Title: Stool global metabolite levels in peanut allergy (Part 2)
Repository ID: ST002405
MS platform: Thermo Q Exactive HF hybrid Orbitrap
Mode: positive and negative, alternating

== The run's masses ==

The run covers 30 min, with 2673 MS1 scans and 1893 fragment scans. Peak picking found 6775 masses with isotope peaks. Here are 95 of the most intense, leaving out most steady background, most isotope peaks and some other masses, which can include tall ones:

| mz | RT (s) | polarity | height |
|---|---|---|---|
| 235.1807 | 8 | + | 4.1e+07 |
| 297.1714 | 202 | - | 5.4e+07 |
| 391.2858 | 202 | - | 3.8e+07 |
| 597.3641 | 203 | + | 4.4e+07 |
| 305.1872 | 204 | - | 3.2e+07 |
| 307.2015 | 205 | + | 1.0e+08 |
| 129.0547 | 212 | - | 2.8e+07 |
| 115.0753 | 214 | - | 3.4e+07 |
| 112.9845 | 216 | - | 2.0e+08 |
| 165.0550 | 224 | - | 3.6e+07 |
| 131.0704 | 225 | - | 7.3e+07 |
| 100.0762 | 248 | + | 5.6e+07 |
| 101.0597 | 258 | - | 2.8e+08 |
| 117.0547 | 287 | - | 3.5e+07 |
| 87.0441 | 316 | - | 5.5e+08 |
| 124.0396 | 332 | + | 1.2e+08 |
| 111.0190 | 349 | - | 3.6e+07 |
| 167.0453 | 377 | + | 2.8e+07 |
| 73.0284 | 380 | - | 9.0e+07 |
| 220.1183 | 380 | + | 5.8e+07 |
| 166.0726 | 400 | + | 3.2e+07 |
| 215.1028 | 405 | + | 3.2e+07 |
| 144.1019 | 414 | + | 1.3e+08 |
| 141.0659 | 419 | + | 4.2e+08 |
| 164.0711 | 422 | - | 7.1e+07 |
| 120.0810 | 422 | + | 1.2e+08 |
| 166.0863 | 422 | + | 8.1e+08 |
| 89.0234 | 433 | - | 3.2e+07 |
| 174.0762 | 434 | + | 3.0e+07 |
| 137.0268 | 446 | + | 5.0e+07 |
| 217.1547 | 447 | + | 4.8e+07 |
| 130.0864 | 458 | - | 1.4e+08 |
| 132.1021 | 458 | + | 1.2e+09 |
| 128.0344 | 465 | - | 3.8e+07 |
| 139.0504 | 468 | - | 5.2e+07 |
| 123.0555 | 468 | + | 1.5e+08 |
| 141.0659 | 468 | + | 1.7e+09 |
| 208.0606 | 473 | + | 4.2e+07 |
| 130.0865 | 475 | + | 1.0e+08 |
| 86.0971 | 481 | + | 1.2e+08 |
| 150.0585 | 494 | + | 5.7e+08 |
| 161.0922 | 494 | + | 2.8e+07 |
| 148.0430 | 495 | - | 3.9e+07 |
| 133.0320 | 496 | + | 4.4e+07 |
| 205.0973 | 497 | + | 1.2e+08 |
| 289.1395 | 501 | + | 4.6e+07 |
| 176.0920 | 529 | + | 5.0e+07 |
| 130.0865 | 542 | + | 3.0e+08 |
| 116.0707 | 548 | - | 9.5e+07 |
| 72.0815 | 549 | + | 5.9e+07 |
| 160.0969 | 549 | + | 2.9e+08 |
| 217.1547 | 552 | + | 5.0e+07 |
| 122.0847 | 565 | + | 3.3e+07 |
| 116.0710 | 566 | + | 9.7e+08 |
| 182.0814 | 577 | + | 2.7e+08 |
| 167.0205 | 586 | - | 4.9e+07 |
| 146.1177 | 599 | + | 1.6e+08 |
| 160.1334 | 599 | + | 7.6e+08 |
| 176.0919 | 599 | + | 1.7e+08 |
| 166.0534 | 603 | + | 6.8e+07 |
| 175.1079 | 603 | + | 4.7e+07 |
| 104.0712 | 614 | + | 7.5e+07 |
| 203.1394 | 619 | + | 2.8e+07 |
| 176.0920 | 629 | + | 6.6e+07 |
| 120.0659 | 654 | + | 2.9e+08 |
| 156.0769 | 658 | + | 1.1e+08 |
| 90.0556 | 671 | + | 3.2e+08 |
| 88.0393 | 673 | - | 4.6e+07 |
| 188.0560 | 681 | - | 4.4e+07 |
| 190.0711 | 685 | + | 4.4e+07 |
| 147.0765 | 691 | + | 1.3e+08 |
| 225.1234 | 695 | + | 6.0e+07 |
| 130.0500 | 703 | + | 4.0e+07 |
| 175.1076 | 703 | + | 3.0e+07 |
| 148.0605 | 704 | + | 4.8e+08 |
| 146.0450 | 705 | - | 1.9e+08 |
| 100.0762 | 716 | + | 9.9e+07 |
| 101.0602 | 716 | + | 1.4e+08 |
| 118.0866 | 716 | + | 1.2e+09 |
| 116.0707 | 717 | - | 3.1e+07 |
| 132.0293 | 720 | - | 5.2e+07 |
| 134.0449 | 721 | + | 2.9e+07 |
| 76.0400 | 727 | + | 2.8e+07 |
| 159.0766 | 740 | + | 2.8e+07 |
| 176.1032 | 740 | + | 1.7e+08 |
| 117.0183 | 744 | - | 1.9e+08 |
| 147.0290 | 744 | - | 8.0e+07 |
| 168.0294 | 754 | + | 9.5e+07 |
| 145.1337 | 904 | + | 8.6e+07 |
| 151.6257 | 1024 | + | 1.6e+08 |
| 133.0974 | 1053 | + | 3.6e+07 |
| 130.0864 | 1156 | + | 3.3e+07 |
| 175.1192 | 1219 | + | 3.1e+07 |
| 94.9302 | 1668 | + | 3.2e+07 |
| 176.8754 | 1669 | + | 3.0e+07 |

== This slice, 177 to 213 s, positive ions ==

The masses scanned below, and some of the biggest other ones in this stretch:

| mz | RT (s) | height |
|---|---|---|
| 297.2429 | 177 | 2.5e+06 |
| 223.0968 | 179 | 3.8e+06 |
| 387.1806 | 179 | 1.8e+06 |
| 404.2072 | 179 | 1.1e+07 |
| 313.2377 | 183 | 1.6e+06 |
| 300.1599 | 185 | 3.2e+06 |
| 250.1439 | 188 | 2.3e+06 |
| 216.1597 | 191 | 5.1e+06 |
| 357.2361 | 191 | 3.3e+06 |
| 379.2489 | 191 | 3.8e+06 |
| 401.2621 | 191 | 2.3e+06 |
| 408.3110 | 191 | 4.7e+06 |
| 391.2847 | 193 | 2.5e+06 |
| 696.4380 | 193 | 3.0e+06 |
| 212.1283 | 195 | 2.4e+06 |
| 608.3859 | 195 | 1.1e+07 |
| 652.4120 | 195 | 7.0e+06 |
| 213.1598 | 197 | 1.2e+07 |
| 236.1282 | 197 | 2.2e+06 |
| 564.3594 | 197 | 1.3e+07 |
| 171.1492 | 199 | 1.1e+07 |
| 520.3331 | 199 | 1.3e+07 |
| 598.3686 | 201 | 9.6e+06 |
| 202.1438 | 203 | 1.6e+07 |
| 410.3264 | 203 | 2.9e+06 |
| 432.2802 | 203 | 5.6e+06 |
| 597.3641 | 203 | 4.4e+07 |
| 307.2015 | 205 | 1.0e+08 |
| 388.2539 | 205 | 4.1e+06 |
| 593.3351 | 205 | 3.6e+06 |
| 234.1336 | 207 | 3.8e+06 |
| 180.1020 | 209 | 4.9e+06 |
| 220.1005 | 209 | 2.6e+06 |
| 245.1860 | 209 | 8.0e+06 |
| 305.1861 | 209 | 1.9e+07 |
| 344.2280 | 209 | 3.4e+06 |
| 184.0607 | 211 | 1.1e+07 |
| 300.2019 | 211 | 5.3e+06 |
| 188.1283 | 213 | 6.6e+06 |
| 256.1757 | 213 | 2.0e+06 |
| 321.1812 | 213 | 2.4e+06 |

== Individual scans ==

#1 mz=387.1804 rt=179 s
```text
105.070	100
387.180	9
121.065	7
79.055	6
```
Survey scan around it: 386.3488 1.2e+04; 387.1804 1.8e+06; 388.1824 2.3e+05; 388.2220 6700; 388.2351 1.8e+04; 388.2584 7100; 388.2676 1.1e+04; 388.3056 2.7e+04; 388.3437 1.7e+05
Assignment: Tentatively Cc1ccc(C2OC3COC(c4ccc(C)cc4)OC3C(C(O)CO)O2)cc1 (C22H26O6, [M+H]+).
Peak assignments:
387.180: precursor
121.065: C8H9O+
105.070: C8H9+
79.055: C6H7+
Candidates for C22H26O6 [M+H]+, with the chance of each:
Cc1ccc(C2OC3COC(c4ccc(C)cc4)OC3C(C(O)CO)O2)cc1 (0.50)
Cc1ccc(C2OCC(C3OC(c4ccc(C)cc4)OC3C(O)CO)O2)cc1 (0.05)
Cc1ccc(C2OCC(C(O)C(O)C3COC(c4ccc(C)cc4)O3)O2)cc1 (0.04)
not listed (0.41)

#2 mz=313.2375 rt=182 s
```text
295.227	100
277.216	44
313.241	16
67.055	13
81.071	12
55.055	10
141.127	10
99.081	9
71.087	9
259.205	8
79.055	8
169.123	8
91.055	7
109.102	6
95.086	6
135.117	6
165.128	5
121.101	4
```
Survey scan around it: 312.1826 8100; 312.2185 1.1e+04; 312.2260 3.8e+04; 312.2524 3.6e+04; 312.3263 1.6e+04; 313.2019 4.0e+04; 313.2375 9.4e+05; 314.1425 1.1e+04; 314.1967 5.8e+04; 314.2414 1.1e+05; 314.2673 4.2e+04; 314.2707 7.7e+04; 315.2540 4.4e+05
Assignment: Composition C18H33O4+; not identified further.
Peak assignments:
313.241: precursor
295.227: C18H31O3+ (H2O lost)
277.216: C18H29O2+ (2 H2O lost)
259.205: C18H27O+ (3 H2O lost)
169.123: C10H17O2+ (C8H16O2 lost)
165.128: C11H17O+ (C7H16O3 lost)
141.127: C9H17O+ (C9H16O3 lost)
135.117: C10H15+ (C8H18O4 lost)
121.101: C9H13+ (C9H20O4 lost)
109.102: C8H13+
99.081: C6H11O+
95.086: C7H11+
91.055: C7H7+
81.071: C6H9+
79.055: C6H7+
71.087: C5H11+
67.055: C5H7+
55.055: C4H7+

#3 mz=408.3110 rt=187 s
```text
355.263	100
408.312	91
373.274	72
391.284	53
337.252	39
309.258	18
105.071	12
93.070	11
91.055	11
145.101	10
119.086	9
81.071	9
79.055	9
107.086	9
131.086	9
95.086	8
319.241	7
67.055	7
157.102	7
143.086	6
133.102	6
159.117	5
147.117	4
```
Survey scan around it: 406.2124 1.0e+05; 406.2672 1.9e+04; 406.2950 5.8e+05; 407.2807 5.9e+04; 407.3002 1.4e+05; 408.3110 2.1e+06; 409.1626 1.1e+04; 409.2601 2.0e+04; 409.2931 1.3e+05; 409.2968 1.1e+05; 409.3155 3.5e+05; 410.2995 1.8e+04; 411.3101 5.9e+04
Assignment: [M+NH4]+ of C24H38O4; a weak lead is 7alpha-hydroxy-3-oxo-5beta-cholan-24-oate, CC(CCC(=O)O)C1CCC2C3C(O)CC4CC(=O)CCC4(C)C3CCC12C or something close to it.
Peak assignments:
408.312: precursor
391.284: C24H39O4+ (NH3 lost)
373.274: C24H37O3+ (H2O + NH3 lost)
355.263: C24H35O2+ (2 H2O + NH3 lost)
337.252: C24H33O+
319.241: C24H31+
309.258: C23H33+
159.117: C12H15+
157.102: C12H13+
147.117: C11H15+
145.101: C11H13+
143.086: C11H11+
133.102: C10H13+
131.086: C10H11+
119.086: C9H11+
107.086: C8H11+
105.071: C8H9+
95.086: C7H11+
93.070: C7H9+
91.055: C7H7+
81.071: C6H9+
79.055: C6H7+
67.055: C5H7+

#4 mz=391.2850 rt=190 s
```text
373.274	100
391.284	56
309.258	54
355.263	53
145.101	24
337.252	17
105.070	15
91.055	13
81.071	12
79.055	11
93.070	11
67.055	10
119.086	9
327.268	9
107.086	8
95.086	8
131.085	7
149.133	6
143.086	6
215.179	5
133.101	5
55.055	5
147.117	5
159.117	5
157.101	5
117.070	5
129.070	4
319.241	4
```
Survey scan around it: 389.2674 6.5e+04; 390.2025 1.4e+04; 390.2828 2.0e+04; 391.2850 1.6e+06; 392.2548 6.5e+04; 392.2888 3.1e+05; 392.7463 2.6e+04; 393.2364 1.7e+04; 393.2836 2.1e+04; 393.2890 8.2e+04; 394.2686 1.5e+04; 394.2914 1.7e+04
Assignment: Comes out with scan 3, and together they fit one molecule, C24H38O4, as [M+NH4]+ there and [M+H]+ here. So this ion is probably C24H39O4+.
Peak assignments:
391.284: precursor
373.274: C24H37O3+ (H2O lost)
355.263: C24H35O2+ (2 H2O lost)
337.252: C24H33O+ (3 H2O lost)
327.268: C23H35O+ (CH2O2 + H2O lost)
319.241: C24H31+
309.258: C23H33+
215.179: C16H23+ (C8H16O4 lost)
159.117: C12H15+
157.101: C12H13+
149.133: C11H17+
147.117: C11H15+
145.101: C11H13+
143.086: C11H11+
133.101: C10H13+
131.085: C10H11+
129.070: C10H9+
119.086: C9H11+
117.070: C9H9+
107.086: C8H11+
105.070: C8H9+
95.086: C7H11+
93.070: C7H9+
91.055: C7H7+
81.071: C6H9+
79.055: C6H7+
67.055: C5H7+
55.055: C4H7+

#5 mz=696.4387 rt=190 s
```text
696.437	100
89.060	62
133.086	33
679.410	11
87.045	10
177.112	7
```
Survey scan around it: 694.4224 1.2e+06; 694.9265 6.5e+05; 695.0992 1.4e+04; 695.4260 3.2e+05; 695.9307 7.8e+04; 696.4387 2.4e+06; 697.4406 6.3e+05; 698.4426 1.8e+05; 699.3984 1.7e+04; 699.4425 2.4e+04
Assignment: Likely HO-PEG15-OH, OCCOCCOCCOCCOCCOCCOCCOCCOCCOCCOCCOCCOCCOCCOCCO (C30H62O16, [M+NH4]+).
Peak assignments:
696.437: precursor
679.410: C30H63O16+ (NH3 lost)
177.112: C8H17O4+ from *CCOCCOCCOCCO
133.086: C6H13O3+ from *CCOCCOCCO
89.060: C4H9O2+ from *CCOCCO
87.045: C4H7O2+
Candidates for C30H62O16 [M+NH4]+, with the chance of each:
HO-PEG15-OH, OCCOCCOCCOCCOCCOCCOCCOCCOCCOCCOCCOCCOCCOCCOCCO (0.89)
not listed (0.11)

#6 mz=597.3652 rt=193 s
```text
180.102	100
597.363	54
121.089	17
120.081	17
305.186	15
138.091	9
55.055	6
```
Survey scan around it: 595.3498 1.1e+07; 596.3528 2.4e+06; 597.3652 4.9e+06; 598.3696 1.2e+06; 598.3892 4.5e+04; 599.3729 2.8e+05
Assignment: Fragments with one fitting formula: 120.081 C8H10N+, 55.055 C4H7+. Possible markers: 120.081 (phenylalanine immonium).

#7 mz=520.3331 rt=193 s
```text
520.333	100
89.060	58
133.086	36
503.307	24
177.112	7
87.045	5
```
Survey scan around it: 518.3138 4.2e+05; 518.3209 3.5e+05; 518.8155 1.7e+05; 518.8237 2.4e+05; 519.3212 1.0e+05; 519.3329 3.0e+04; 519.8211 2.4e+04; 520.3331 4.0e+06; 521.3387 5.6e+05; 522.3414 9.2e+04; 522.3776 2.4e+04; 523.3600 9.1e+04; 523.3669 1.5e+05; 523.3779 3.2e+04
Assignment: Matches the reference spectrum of undecaethylene glycol. Formula C22H46O12, ion [M+NH4]+, structure C(COCCOCCO)OCCOCCOCCOCCOCCOCCOCCOCCO.
Peak assignments:
520.333: precursor
503.307: C22H47O12+ (NH3 lost)
177.112: C8H17O4+ from *CCOCCOCCOCCO
133.086: C6H13O3+ from *CCOCCOCCO
89.060: C4H9O2+ from *CCOCCO
87.045: C4H7O2+

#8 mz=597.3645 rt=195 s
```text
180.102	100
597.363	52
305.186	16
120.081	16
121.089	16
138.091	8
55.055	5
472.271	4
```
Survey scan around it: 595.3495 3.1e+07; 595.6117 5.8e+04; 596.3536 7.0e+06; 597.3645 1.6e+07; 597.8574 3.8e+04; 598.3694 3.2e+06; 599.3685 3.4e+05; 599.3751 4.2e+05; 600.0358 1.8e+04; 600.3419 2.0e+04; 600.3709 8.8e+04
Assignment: Fragments with one fitting formula: 120.081 C8H10N+, 55.055 C4H7+. Possible markers: 120.081 (phenylalanine immonium).

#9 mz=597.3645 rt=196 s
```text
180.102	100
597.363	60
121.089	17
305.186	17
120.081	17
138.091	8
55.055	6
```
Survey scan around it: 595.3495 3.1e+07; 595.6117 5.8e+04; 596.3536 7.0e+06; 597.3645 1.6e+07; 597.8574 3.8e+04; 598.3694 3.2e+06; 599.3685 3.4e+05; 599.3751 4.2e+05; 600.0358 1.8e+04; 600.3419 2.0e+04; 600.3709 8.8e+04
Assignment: Fragments with one fitting formula: 120.081 C8H10N+, 55.055 C4H7+. Possible markers: 120.081 (phenylalanine immonium).

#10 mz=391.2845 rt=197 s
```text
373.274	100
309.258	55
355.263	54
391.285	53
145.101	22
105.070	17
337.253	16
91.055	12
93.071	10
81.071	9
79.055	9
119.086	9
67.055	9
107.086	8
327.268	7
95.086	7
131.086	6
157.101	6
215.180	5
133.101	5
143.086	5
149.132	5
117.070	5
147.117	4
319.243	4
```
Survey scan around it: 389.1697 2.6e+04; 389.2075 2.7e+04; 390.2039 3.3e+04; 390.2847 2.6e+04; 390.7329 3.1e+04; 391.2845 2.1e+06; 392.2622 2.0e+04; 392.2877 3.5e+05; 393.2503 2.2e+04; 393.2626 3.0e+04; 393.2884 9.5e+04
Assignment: Elutes with scan 3, and the two masses fit one molecule, C24H38O4, as [M+NH4]+ there and [M+H]+ here. From this scan alone: [M+H]+, C24H38O4, CC(CCC(=O)O)C1CCC2C3CCC4CC(O)CCC4(C)C3CC(=O)C12C, 12-Ketolithocholic acid [level 2].
Peak assignments:
391.285: precursor
373.274: C24H37O3+ (H2O lost)
355.263: C24H35O2+ (2 H2O lost)
337.253: C24H33O+ (3 H2O lost)
327.268: C23H35O+ (CH2O2 + H2O lost)
319.243: C24H31+
309.258: C23H33+
215.180: C16H23+ (C8H16O4 lost)
157.101: C12H13+
149.132: C11H17+
147.117: C11H15+
145.101: C11H13+
143.086: C11H11+
133.101: C10H13+
131.086: C10H11+
119.086: C9H11+
117.070: C9H9+
107.086: C8H11+
105.070: C8H9+
95.086: C7H11+
93.071: C7H9+
91.055: C7H7+
81.071: C6H9+
79.055: C6H7+

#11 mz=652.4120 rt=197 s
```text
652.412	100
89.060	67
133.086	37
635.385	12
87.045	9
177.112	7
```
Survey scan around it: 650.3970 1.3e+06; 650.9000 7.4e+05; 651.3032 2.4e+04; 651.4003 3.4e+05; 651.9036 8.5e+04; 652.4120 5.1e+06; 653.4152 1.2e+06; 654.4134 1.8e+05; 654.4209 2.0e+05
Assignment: C28H58O15, [M+NH4]+: HO-PEG14-OH or an isomer (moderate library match). OCCOCCOCCOCCOCCOCCOCCOCCOCCOCCOCCOCCOCCOCCO.
Peak assignments:
652.412: precursor
177.112: C8H17O4+
133.086: C6H13O3+
89.060: C4H9O2+
87.045: C4H7O2+

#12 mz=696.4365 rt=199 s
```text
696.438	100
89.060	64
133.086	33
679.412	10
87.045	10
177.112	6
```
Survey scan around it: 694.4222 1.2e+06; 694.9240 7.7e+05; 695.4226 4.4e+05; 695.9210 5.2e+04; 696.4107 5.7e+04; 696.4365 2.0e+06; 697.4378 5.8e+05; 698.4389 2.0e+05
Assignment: Likely HO-PEG15-OH, OCCOCCOCCOCCOCCOCCOCCOCCOCCOCCOCCOCCOCCOCCOCCO (C30H62O16, [M+NH4]+).
Peak assignments:
696.438: precursor
679.412: C30H63O16+ (NH3 lost)
177.112: C8H17O4+ from *CCOCCOCCOCCO
133.086: C6H13O3+ from *CCOCCOCCO
89.060: C4H9O2+ from *CCOCCO
87.045: C4H7O2+
Candidates for C30H62O16 [M+NH4]+, with the chance of each:
HO-PEG15-OH, OCCOCCOCCOCCOCCOCCOCCOCCOCCOCCOCCOCCOCCOCCOCCO (0.89)
not listed (0.11)

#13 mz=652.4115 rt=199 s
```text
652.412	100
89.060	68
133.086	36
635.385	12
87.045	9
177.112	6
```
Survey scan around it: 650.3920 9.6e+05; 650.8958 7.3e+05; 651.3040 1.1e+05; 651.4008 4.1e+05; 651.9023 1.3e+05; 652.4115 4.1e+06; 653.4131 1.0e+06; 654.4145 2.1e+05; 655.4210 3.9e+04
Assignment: Tentative: HO-PEG14-OH (C28H58O15, [M+NH4]+), OCCOCCOCCOCCOCCOCCOCCOCCOCCOCCOCCOCCOCCOCCO, or a close isomer.
Peak assignments:
652.412: precursor
635.385: C28H59O15+ (NH3 lost)
177.112: C8H17O4+
133.086: C6H13O3+
89.060: C4H9O2+
87.045: C4H7O2+

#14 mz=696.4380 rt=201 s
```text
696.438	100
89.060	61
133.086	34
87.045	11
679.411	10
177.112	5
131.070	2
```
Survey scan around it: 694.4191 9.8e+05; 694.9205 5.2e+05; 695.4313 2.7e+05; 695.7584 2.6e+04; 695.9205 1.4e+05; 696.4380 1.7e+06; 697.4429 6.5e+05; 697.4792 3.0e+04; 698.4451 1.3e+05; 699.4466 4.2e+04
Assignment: Likely HO-PEG15-OH, OCCOCCOCCOCCOCCOCCOCCOCCOCCOCCOCCOCCOCCOCCOCCO (C30H62O16, [M+NH4]+). Class: Organooxygen compounds.
Peak assignments:
696.438: precursor
679.411: C30H63O16+ (NH3 lost)
177.112: C8H17O4+ from *CCOCCOCCOCCO
133.086: C6H13O3+ from *CCOCCOCCO
131.070: C6H11O3+
89.060: C4H9O2+ from *CCOCCO
87.045: C4H7O2+
Candidates for C30H62O16 [M+NH4]+, with the chance of each:
HO-PEG15-OH, OCCOCCOCCOCCOCCOCCOCCOCCOCCOCCOCCOCCOCCOCCOCCO (0.89)
not listed (0.11)

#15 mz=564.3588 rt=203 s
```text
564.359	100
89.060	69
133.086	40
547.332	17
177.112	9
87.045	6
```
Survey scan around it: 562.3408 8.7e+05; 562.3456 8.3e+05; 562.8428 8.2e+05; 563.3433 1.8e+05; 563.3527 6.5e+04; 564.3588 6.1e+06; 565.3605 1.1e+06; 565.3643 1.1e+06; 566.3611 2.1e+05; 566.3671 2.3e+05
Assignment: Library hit: dodecaethylene glycol; C24H50O13; [M+NH4]+; OCCOCCOCCOCCOCCOCCOCCOCCOCCOCCOCCOCCO.
Peak assignments:
564.359: precursor
547.332: C24H51O13+ (NH3 lost)
177.112: C8H17O4+ from *CCOCCOCCOCCO
133.086: C6H13O3+ from *CCOCCOCCO
89.060: C4H9O2+ from *CCOCCO
87.045: C4H7O2+

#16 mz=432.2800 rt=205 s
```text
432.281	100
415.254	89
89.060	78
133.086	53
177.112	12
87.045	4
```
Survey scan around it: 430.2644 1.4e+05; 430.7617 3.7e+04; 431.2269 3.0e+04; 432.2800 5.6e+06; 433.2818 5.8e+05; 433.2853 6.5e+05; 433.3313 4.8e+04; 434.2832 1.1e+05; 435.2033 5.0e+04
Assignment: Likely Nonaethylene glycol, OCCOCCOCCOCCOCCOCCOCCOCCOCCO (C18H38O10, [M+NH4]+). Class: Organooxygen compounds.
Peak assignments:
432.281: precursor
415.254: C18H39O10+ (NH3 lost)
177.112: C8H17O4+ from *CCOCCOCCOCCO
133.086: C6H13O3+ from *CCOCCOCCO
89.060: C4H9O2+ from *CCOCCO
87.045: C4H7O2+
Candidates for C18H38O10 [M+NH4]+, with the chance of each:
Nonaethylene glycol, OCCOCCOCCOCCOCCOCCOCCOCCOCCO (0.87)
not listed (0.13)

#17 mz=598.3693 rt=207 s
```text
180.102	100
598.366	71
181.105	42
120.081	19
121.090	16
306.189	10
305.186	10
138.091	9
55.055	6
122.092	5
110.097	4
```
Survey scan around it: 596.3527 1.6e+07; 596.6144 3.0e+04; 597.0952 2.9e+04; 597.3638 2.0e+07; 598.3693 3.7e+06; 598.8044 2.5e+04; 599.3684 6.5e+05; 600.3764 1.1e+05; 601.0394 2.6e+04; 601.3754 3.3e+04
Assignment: Fragments with one fitting formula: 120.081 C8H10N+, 55.055 C4H7+. Possible markers: 120.081 (phenylalanine immonium).

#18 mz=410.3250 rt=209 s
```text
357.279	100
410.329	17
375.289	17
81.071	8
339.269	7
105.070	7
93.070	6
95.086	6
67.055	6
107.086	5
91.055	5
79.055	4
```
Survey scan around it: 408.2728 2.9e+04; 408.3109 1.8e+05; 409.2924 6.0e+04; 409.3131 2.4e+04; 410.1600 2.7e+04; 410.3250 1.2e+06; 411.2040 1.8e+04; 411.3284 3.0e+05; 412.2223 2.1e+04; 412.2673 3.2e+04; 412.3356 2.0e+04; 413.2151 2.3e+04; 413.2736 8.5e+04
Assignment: Level 3: C24H40O4 | [M+NH4]+ | ChenoDeoxyCholic acid or isomer | C1(C(C)CCC(=O)O)CCC2C3C(O)CC4CC(O)CCC4(C)C3CCC12C Ambiguous: Deoxycholic acid (CC(CCC(=O)O)C1CCC2C3CCC4CC(O)CCC4(C)C3CC(O)C12C) fits too.
Peak assignments:
410.329: precursor
375.289: C24H39O3+ (H2O + NH3 lost)
357.279: C24H37O2+ (2 H2O + NH3 lost)
339.269: C24H35O+
107.086: C8H11+
105.070: C8H9+
95.086: C7H11+
93.070: C7H9+
91.055: C7H7+
81.071: C6H9+
79.055: C6H7+
67.055: C5H7+

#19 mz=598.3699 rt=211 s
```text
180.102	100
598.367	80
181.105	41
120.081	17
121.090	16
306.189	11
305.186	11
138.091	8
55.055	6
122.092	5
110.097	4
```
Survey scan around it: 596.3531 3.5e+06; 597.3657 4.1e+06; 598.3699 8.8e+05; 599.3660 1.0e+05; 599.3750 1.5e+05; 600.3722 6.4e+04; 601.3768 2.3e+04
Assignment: Fragments with one fitting formula: 120.081 C8H10N+, 55.055 C4H7+. Possible markers: 120.081 (phenylalanine immonium).

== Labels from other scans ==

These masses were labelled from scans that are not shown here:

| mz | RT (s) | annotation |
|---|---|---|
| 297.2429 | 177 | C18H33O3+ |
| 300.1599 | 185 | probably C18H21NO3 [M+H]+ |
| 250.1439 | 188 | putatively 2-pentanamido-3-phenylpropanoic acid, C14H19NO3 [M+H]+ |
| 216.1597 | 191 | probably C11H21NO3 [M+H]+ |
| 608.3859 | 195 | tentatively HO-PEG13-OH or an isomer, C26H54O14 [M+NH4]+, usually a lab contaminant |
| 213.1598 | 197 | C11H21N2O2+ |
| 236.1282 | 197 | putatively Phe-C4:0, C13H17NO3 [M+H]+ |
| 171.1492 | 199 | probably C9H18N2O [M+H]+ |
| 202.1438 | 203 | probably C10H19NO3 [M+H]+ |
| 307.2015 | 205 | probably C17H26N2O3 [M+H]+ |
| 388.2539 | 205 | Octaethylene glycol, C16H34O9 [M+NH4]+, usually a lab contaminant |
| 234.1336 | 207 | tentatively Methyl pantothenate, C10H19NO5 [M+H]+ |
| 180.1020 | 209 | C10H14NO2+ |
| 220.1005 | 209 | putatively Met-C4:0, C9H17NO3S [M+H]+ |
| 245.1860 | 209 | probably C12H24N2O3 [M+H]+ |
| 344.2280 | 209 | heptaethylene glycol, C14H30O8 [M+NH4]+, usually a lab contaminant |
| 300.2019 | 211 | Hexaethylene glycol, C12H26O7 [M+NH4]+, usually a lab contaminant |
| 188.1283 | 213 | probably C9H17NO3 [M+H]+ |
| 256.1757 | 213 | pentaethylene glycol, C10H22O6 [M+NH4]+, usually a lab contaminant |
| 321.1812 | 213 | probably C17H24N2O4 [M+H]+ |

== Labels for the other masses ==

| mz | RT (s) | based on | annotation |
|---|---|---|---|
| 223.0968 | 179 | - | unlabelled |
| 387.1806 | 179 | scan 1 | tentatively Cc1ccc(C2OC3COC(c4ccc(C)cc4)OC3C(C(O)CO)O2)cc1, C22H26O6 [M+H]+ |
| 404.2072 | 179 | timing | probably [M+NH4]+ of the molecule that gives 387.1806 (C22H26O6) |
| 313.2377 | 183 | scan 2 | C18H33O4+ |
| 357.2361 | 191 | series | likely an ethoxylated polymer, in a series 44.026 Da apart in neutral mass |
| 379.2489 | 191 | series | likely an ethoxylated polymer, in a series 44.026 Da apart in neutral mass |
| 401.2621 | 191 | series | likely an ethoxylated polymer, in a series 44.026 Da apart in neutral mass |
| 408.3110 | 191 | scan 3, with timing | tentatively 7alpha-hydroxy-3-oxo-5beta-cholan-24-oate or an isomer, C24H38O4 [M+NH4]+, though it may just be [M+NH4]+ of the molecule that gives 391.2847 (putatively 12-Ketolithocholic acid) |
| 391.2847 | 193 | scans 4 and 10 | putatively 12-Ketolithocholic acid, C24H38O4 [M+H]+ |
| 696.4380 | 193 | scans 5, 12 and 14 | likely HO-PEG15-OH, C30H62O16 [M+NH4]+, usually a lab contaminant |
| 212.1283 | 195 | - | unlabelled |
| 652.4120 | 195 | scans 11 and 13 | tentatively HO-PEG14-OH or an isomer, C28H58O15 [M+NH4]+, usually a lab contaminant |
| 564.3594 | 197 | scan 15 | putatively dodecaethylene glycol, C24H50O13 [M+NH4]+, usually a lab contaminant |
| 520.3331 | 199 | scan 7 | putatively undecaethylene glycol, C22H46O12 [M+NH4]+, usually a lab contaminant |
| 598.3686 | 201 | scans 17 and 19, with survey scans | probably an isotope peak of 597.3641 |
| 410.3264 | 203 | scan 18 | tentatively ChenoDeoxyCholic acid or an isomer, C24H40O4 [M+NH4]+ |
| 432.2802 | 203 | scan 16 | likely Nonaethylene glycol, C18H38O10 [M+NH4]+, usually a lab contaminant |
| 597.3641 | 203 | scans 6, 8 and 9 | unlabelled |
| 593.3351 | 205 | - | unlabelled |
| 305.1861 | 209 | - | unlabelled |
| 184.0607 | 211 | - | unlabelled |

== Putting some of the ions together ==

- At 179 s, 2 masses probably come from one molecule, tentatively Cc1ccc(C2OC3COC(c4ccc(C)cc4)OC3C(C(O)CO)O2)cc1 (C22H26O6): 387.1806 [M+H]+ and 404.2072 [M+NH4]+.